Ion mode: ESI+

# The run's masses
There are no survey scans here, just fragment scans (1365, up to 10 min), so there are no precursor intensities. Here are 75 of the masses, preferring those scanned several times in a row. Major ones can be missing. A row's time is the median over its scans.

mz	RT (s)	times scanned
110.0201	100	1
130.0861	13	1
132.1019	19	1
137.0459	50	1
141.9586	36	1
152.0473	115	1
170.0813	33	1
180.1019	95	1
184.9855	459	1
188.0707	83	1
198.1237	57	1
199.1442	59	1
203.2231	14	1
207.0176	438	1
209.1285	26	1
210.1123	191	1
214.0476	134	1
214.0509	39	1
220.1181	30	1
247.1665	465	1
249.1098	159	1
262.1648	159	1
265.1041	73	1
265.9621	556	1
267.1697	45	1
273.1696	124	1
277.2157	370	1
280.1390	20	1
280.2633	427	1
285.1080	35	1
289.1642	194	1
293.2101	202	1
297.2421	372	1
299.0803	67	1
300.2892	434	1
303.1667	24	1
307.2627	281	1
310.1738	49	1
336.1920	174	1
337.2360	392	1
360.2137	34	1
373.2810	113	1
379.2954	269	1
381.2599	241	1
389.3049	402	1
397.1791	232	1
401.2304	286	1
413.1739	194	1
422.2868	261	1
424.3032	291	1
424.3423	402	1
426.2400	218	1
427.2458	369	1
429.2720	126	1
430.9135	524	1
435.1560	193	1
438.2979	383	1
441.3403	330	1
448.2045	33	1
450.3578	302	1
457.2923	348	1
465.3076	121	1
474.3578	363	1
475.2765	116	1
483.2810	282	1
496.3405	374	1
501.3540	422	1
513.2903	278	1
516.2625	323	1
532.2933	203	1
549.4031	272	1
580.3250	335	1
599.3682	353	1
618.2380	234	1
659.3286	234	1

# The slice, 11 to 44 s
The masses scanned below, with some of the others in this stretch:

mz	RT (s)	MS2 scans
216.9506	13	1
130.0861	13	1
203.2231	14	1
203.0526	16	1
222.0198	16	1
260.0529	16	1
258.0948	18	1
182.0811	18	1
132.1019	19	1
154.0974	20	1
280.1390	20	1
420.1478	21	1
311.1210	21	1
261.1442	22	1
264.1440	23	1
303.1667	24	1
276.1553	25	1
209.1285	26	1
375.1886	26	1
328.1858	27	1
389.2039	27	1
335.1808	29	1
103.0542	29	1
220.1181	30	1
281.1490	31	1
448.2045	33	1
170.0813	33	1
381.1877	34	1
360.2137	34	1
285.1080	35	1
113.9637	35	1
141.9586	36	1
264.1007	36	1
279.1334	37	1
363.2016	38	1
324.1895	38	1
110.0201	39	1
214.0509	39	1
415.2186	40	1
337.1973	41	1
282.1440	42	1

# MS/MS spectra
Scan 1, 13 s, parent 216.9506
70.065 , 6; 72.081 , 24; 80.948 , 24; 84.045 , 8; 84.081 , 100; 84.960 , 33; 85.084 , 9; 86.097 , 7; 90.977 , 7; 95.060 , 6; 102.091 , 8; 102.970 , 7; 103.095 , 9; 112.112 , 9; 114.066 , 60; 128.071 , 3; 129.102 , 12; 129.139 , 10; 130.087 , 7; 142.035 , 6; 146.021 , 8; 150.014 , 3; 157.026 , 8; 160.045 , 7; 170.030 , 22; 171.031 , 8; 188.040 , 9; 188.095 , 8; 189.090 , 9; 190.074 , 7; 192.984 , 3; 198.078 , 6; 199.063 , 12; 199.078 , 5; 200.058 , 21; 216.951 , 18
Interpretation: No confident formula. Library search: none.

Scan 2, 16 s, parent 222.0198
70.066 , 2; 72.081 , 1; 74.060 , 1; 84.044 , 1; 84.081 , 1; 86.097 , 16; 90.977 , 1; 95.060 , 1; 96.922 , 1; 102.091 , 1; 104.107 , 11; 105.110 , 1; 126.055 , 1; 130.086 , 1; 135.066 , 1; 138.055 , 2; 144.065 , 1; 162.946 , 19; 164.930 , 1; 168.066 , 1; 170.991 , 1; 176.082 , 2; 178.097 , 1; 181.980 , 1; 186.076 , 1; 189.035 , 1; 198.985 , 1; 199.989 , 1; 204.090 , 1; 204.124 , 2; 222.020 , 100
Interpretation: Ion formula probably C5H13KNO4S+. This spectrum alone may not be enough to confirm it.
Candidates for C5H13NO4S [M+K]+, with the chance of each: choline sulfate, C[N+](C)(C)CCOS(=O)(=O)[O-] 46% | not listed 54%
Fragment ions: 70.066 C4H8N+ | 72.081 C4H10N+ | 74.060 C3H8NO+ | 84.044 C4H6NO+ | 84.081 C5H10N+ | 86.097 C5H12N+ | 162.946 C2H4KO4S+ loss of C3H9N | 222.020 C5H13KNO4S+ (precursor)

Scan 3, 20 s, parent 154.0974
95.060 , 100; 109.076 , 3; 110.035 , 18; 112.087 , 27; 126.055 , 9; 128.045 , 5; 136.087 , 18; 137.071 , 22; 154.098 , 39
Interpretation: [M+H]+ of C7H11N3O, probably N-Acetylhistamine, CC(=O)NCCc1c[nH]cn1.
Candidates for C7H11N3O [M+H]+, with the chance of each: N-Acetylhistamine, CC(=O)NCCc1c[nH]cn1 89% | not listed 11%
Fragment ions: 95.060 C5H7N2+ loss of C2H5NO | 110.035 C4H4N3O+ loss of C3H8 | 112.087 C5H10N3+ loss of C2H2O | 136.087 C7H10N3+ loss of H2O | 137.071 C7H9N2O+ loss of NH3 | 154.098 C7H12N3O+ (precursor)

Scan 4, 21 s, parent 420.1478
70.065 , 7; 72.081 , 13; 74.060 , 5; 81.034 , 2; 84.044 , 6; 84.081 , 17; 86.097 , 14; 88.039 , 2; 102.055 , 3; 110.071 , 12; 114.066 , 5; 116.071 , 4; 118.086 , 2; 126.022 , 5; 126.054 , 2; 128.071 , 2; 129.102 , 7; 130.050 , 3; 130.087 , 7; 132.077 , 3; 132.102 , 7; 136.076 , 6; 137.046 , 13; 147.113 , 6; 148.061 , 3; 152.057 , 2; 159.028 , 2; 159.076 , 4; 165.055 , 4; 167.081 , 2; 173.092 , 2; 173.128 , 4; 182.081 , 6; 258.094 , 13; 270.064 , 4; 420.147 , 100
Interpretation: Precursor loses C6H10O5 to 258.094. Low-mass fragments fit 173.092 C7H13N2O3+, 159.076 C6H11N2O3+, 147.113 C6H15N2O2+, 130.087 C6H12NO2+, 130.050 C5H8NO3+, 118.086 C5H12NO2+, 116.071 C5H10NO2+, 102.055 C4H8NO2+, 88.039 C3H6NO2+, 86.097 C5H12N+, 84.081 C5H10N+, 84.044 C4H6NO+, 81.034 C5H5O+, 74.060 C3H8NO+, 72.081 C4H10N+, 70.065 C4H8N+. No confident formula. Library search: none.

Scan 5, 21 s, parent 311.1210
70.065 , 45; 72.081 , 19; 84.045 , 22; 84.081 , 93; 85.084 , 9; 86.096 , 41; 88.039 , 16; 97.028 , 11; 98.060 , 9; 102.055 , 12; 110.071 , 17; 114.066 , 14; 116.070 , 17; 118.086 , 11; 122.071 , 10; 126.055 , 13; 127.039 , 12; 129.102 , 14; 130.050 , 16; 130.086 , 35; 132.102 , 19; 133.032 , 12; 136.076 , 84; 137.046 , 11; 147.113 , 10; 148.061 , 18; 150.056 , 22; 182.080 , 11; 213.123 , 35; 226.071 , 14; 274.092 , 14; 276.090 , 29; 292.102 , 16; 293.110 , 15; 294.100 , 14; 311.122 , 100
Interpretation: Ion formula probably C12H20N2NaO6+. This ion alone may not settle the call.
Fragment ions: 70.065 C4H8N+ | 72.081 C4H10N+ | 84.045 C4H6NO+ | 84.081 C5H10N+ | 86.096 C5H12N+ | 88.039 C3H6NO2+ | 97.028 C5H5O2+ | 98.060 C5H8NO+ | 102.055 C4H8NO2+ | 116.070 C5H10NO2+ | 118.086 C5H12NO2+ | 126.055 C6H8NO2+ | 127.039 C6H7O3+ | 129.102 C6H13N2O+ | 130.050 C5H8NO3+ | 130.086 C6H12NO2+ | 132.102 C6H14NO2+ | 136.076 C8H10NO+ | 147.113 C6H15N2O2+ | 148.061 C5H10NO4+ | 150.056 C8H8NO2+ | 182.080 C9H12NO3+ | 213.123 C10H17N2O3+ loss of C2H3NaO3 | 226.071 C10H12NO5+ | 293.110 C12H18N2NaO5+ loss of H2O | 311.122 C12H20N2NaO6+ (precursor)

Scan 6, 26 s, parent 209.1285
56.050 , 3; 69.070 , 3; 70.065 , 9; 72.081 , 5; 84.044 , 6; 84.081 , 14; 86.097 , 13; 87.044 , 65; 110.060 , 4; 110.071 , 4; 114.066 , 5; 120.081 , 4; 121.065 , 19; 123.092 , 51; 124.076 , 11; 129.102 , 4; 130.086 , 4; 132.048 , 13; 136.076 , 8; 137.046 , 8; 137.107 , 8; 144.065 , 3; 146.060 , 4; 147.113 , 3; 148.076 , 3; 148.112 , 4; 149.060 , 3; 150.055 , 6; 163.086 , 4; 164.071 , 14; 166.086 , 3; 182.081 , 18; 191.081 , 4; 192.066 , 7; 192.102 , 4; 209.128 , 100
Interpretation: Ion formula probably C11H17N2O2+.
Fragment ions: 56.050 C3H6N+ | 69.070 C5H9+ | 70.065 C4H8N+ | 72.081 C4H10N+ | 84.044 C4H6NO+ | 84.081 C5H10N+ | 86.097 C5H12N+ | 87.044 C4H7O2+ | 110.060 C6H8NO+ loss of C5H9NO | 120.081 C8H10N+ loss of C3H7NO2 | 121.065 C8H9O+ loss of C3H8N2O | 123.092 C7H11N2+ loss of C4H6O2 | 124.076 C7H10NO+ loss of C4H7NO | 129.102 C6H13N2O+ loss of C5H4O | 130.086 C6H12NO2+ loss of C5H5N | 136.076 C8H10NO+ loss of C3H7NO | 137.107 C8H13N2+ loss of C3H4O2 | 146.060 C9H8NO+ | 148.076 C9H10NO+ loss of C2H7NO | 148.112 C10H14N+ loss of CH3NO2 | 149.060 C9H9O2+ loss of C2H8N2 | 150.055 C8H8NO2+ loss of C3H9N | 163.086 C9H11N2O+ loss of C2H6O | 164.071 C9H10NO2+ loss of C2H7N | 166.086 C9H12NO2+ loss of C2H5N | 192.102 C11H14NO2+ loss of NH3 | 209.128 C11H17N2O2+ (precursor)

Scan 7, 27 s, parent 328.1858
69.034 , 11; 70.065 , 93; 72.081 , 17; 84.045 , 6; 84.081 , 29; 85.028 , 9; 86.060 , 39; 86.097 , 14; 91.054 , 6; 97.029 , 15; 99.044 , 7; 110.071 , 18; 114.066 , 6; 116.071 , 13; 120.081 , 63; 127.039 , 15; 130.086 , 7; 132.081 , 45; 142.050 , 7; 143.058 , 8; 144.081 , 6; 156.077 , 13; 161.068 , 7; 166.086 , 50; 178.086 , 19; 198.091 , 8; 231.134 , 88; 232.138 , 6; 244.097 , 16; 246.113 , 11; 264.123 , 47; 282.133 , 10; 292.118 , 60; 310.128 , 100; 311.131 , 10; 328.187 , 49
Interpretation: C15H26N3O5+; most likely C15H25N3O5 as [M+H]+. No structure assigned.
Candidates for C15H25N3O5 [M+H]+, with the chance of each: CC(C)C(NC(=O)C1CC(O)CN1C(=O)C1CCCN1)C(=O)O (in silico) 15% | not listed 85%
Fragment ions: 69.034 C4H5O+ | 70.065 C4H8N+ | 72.081 C4H10N+ | 84.045 C4H6NO+ | 84.081 C5H10N+ | 85.028 C4H5O2+ | 86.060 C4H8NO+ | 86.097 C5H12N+ | 91.054 C7H7+ | 97.029 C5H5O2+ | 99.044 C5H7O2+ | 110.071 C5H8N3+ | 114.066 C4H8N3O+ | 116.071 C5H10NO2+ | 120.081 C8H10N+ | 127.039 C6H7O3+ | 130.086 C6H12NO2+ | 132.081 C9H10N+ | 142.050 C6H8NO3+ | 144.081 C10H10N+ | 156.077 C6H10N3O2+ | 166.086 C9H12NO2+ | 178.086 C10H12NO2+ | 198.091 C13H12NO+ | 231.134 C10H19N2O4+ loss of C5H7NO | 246.113 C14H16NO3+ | 264.123 C14H18NO4+ | 282.133 C14H20NO5+ loss of CH6N2 | 328.187 C15H26N3O5+ (precursor)

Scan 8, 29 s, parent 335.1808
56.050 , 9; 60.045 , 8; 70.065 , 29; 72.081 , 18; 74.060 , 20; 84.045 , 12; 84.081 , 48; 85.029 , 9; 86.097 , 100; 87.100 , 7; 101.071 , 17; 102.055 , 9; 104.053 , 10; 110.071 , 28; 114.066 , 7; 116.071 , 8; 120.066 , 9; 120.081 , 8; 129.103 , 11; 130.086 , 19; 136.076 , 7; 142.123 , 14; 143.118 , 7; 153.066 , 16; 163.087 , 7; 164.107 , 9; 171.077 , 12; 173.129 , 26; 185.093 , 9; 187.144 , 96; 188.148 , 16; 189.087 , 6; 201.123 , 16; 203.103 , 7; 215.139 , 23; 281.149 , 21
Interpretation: Precursor loses 3 H2O to 281.149, C6H10O5 to 173.129. Low-mass fragments fit 171.077 C7H11N2O3+, 153.066 C7H9N2O2+, 143.118 C7H15N2O+, 142.123 C8H16NO+, 129.103 C6H13N2O+, 120.081 C8H10N+, 120.066 C4H10NO3+, 116.071 C5H10NO2+, 114.066 C4H8N3O+, 110.071 C5H8N3+, 102.055 C4H8NO2+, 101.071 C4H9N2O+, 86.097 C5H12N+, 85.029 C4H5O2+, 84.081 C5H10N+, 84.045 C4H6NO+, 74.060 C3H8NO+, 72.081 C4H10N+, 70.065 C4H8N+, 60.045 C2H6NO+, 56.050 C3H6N+. Ranked ion formulas (unconfirmed): C14H27N2O7+, score 0.28. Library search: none.

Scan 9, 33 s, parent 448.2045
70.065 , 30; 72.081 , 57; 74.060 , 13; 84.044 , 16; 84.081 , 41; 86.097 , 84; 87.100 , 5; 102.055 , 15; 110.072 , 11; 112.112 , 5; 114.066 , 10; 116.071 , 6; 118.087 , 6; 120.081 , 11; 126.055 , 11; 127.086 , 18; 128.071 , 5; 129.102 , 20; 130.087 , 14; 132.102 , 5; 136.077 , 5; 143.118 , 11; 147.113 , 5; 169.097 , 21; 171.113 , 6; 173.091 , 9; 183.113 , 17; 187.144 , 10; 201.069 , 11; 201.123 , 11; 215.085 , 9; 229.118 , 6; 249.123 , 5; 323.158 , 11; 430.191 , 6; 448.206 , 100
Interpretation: Ion formula probably C17H30N5O9+. This ion alone may not settle the call.
Fragment ions: 70.065 C4H8N+ | 72.081 C4H10N+ | 74.060 C3H8NO+ | 84.044 C4H6NO+ | 84.081 C5H10N+ | 86.097 C5H12N+ | 102.055 C4H8NO2+ | 110.072 C5H8N3+ | 112.112 C7H14N+ | 114.066 C4H8N3O+ | 116.071 C5H10NO2+ | 118.087 C5H12NO2+ | 120.081 C8H10N+ | 126.055 C6H8NO2+ | 127.086 C6H11N2O+ | 128.071 C6H10NO2+ | 129.102 C6H13N2O+ | 130.087 C6H12NO2+ | 132.102 C6H14NO2+ | 136.077 C8H10NO+ | 143.118 C7H15N2O+ | 147.113 C6H15N2O2+ | 169.097 C8H13N2O2+ | 171.113 C8H15N2O2+ | 173.091 C7H13N2O3+ | 183.113 C9H15N2O2+ | 187.144 C9H19N2O2+ | 201.123 C9H17N2O3+ | 229.118 C10H17N2O4+ | 249.123 C13H17N2O3+ | 448.206 C17H30N5O9+ (precursor)

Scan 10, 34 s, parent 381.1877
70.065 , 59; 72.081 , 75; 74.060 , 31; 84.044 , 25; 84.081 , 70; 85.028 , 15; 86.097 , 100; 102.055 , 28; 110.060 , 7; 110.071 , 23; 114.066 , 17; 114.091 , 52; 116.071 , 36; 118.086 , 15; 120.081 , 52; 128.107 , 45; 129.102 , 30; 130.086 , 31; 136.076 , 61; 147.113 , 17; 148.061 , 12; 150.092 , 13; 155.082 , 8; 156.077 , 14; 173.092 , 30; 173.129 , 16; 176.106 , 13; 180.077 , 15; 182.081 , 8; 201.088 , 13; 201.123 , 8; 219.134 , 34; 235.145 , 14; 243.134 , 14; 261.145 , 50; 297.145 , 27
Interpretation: C15H29N2O9+; most likely C15H28N2O9 as [M+H]+. No structure assigned. This scan alone may not settle the call.
Fragment ions: 70.065 C4H8N+ | 72.081 C4H10N+ | 74.060 C3H8NO+ | 84.044 C4H6NO+ | 84.081 C5H10N+ | 85.028 C4H5O2+ | 86.097 C5H12N+ | 102.055 C4H8NO2+ | 110.060 C6H8NO+ | 114.091 C6H12NO+ | 116.071 C5H10NO2+ | 118.086 C5H12NO2+ | 120.081 C8H10N+ | 128.107 C7H14NO+ | 129.102 C6H13N2O+ | 130.086 C6H12NO2+ | 136.076 C8H10NO+ | 147.113 C6H15N2O2+ | 148.061 C5H10NO4+ | 150.092 C9H12NO+ | 155.082 C7H11N2O2+ | 173.092 C7H13N2O3+ | 173.129 C8H17N2O2+ | 176.106 C11H14NO+ | 182.081 C9H12NO3+ | 201.088 C8H13N2O4+ | 201.123 C9H17N2O3+ | 219.134 C9H19N2O4+ | 235.145 C13H19N2O2+ | 243.134 C11H19N2O4+ | 261.145 C11H21N2O5+ | 297.145 C14H21N2O5+

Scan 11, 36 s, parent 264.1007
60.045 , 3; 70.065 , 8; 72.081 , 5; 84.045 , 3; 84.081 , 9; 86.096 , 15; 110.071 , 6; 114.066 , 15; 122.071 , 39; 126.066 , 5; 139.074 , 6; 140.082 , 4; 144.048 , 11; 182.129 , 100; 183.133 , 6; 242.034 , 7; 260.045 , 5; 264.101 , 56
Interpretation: Low-mass fragments fit 126.066 C5H8N3O+, 122.071 C6H8N3+, 114.066 C4H8N3O+, 86.096 C5H12N+, 84.081 C5H10N+, 72.081 C4H10N+, 70.065 C4H8N+. Ranked ion formulas (unconfirmed): C9H18N3O4S+, score 0.27. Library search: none.

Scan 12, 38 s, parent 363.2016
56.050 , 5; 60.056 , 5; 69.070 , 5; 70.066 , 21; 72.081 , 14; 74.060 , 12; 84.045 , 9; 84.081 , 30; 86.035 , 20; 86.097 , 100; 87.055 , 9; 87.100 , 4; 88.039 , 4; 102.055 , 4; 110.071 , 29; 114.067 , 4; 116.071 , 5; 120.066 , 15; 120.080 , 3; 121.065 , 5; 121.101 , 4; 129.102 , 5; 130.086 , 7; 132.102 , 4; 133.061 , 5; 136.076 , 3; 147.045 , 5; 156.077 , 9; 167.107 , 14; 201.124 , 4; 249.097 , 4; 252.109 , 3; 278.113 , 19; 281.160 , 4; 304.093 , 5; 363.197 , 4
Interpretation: Low-mass fragments fit 129.102 C6H13N2O+, 120.066 C4H10NO3+, 110.071 C5H8N3+, 87.055 C3H7N2O+, 86.097 C5H12N+, 84.081 C5H10N+, 84.045 C4H6NO+, 74.060 C3H8NO+, 72.081 C4H10N+, 70.066 C4H8N+, 69.070 C5H9+. No confident formula. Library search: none.

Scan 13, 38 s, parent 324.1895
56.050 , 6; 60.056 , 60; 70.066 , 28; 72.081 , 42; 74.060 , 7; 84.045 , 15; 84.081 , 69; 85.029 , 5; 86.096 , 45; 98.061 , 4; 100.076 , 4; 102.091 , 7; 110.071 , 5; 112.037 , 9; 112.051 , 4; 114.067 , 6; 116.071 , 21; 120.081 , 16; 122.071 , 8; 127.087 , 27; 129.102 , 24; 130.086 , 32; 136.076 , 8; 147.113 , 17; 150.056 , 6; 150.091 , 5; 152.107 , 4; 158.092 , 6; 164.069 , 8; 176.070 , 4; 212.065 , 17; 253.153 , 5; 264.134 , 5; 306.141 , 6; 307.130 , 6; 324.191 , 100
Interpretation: Ion formula probably C14H27N3NaO4+.
Fragment ions: 56.050 C3H6N+ | 70.066 C4H8N+ | 72.081 C4H10N+ | 74.060 C3H8NO+ | 84.045 C4H6NO+ | 84.081 C5H10N+ | 85.029 C4H5O2+ | 86.096 C5H12N+ | 98.061 C5H8NO+ | 100.076 C5H10NO+ | 102.091 C5H12NO+ | 110.071 C5H8N3+ | 112.037 C3H7NNaO2+ | 112.051 C4H6N3O+ | 114.067 C4H8N3O+ | 116.071 C5H10NO2+ | 120.081 C8H10N+ | 122.071 C6H8N3+ | 127.087 C6H11N2O+ | 129.102 C6H13N2O+ | 130.086 C6H12NO2+ | 136.076 C8H10NO+ | 147.113 C6H15N2O2+ | 150.056 C8H8NO2+ | 150.091 C9H12NO+ | 152.107 C9H14NO+ | 158.092 C6H12N3O2+ | 164.069 C7H11NNaO2+ | 212.065 C6H11N3NaO4+ | 253.153 C11H22N2NaO3+ loss of C3H5NO | 324.191 C14H27N3NaO4+ (precursor)

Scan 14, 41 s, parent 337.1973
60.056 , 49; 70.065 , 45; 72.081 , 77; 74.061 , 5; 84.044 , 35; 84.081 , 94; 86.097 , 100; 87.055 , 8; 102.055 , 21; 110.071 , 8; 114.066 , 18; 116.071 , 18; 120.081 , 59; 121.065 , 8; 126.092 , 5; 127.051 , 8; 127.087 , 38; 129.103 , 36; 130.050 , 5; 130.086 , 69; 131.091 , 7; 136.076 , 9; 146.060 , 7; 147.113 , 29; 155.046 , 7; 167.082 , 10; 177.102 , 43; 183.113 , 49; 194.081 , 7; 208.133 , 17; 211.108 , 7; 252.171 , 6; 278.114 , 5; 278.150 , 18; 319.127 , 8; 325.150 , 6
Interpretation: Low-mass fragments fit 147.113 C6H15N2O2+, 136.076 C8H10NO+, 129.103 C6H13N2O+, 127.087 C6H11N2O+, 127.051 C5H7N2O2+, 120.081 C8H10N+, 116.071 C5H10NO2+, 114.066 C4H8N3O+, 102.055 C4H8NO2+, 87.055 C3H7N2O+, 86.097 C5H12N+, 84.081 C5H10N+, 84.044 C4H6NO+, 74.061 C3H8NO+, 72.081 C4H10N+, 70.065 C4H8N+. Ranked ion formulas (unconfirmed): C14H29N2O7+, score 0.19. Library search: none.

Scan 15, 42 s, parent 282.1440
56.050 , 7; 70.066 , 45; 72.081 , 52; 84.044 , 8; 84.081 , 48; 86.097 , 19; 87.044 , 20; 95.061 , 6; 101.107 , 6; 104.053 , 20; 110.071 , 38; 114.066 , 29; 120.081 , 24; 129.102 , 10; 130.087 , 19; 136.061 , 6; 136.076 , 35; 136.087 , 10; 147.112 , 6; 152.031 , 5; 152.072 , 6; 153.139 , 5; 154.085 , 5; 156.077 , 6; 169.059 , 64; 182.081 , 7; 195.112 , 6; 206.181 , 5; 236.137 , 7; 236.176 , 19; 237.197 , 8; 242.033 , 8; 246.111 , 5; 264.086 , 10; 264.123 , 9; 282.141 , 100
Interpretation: Precursor loses C6H10O4 to 136.087. Low-mass fragments fit 156.077 C6H10N3O2+, 153.139 C9H17N2+, 152.072 C8H10NO2+, 147.112 C6H15N2O2+, 136.087 C7H10N3+, 136.076 C8H10NO+, 130.087 C6H12NO2+, 120.081 C8H10N+, 110.071 C5H8N3+, 101.107 C5H13N2+, 95.061 C5H7N2+, 87.044 C4H7O2+, 86.097 C5H12N+, 84.081 C5H10N+, 84.044 C4H6NO+, 72.081 C4H10N+, 70.066 C4H8N+, 56.050 C3H6N+. No confident formula. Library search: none.

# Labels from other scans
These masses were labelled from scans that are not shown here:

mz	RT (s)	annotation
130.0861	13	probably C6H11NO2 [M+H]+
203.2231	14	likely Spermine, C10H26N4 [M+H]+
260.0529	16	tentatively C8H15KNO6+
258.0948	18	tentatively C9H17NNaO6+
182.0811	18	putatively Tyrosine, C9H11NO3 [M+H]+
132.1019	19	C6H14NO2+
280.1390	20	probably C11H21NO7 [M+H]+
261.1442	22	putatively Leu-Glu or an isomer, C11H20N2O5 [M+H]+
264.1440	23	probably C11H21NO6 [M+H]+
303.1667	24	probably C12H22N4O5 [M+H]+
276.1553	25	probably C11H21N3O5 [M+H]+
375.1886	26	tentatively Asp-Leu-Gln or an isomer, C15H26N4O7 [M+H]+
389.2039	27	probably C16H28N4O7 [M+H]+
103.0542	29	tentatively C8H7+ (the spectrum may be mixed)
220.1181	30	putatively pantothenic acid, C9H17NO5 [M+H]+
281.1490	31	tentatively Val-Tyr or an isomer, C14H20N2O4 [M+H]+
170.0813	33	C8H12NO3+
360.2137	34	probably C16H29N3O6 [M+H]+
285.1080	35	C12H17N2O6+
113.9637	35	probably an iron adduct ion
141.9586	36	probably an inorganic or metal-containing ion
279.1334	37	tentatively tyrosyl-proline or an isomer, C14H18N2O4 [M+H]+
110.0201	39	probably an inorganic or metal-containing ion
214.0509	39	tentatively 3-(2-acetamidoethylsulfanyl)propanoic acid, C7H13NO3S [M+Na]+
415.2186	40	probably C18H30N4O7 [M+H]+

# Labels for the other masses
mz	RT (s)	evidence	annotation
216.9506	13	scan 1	unassigned
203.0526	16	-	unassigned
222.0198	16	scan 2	tentatively C5H13KNO4S+
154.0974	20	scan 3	likely N-Acetylhistamine, C7H11N3O [M+H]+
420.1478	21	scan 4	unassigned
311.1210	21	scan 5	tentatively C12H20N2NaO6+
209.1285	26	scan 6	tentatively C11H17N2O2+
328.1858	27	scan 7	probably C15H25N3O5 [M+H]+
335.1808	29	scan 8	unassigned
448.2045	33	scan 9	tentatively C17H30N5O9+
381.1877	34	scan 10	probably C15H28N2O9 [M+H]+
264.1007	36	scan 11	unassigned
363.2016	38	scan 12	unassigned
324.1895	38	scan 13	tentatively C14H27N3NaO4+
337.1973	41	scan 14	unassigned
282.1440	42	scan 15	unassigned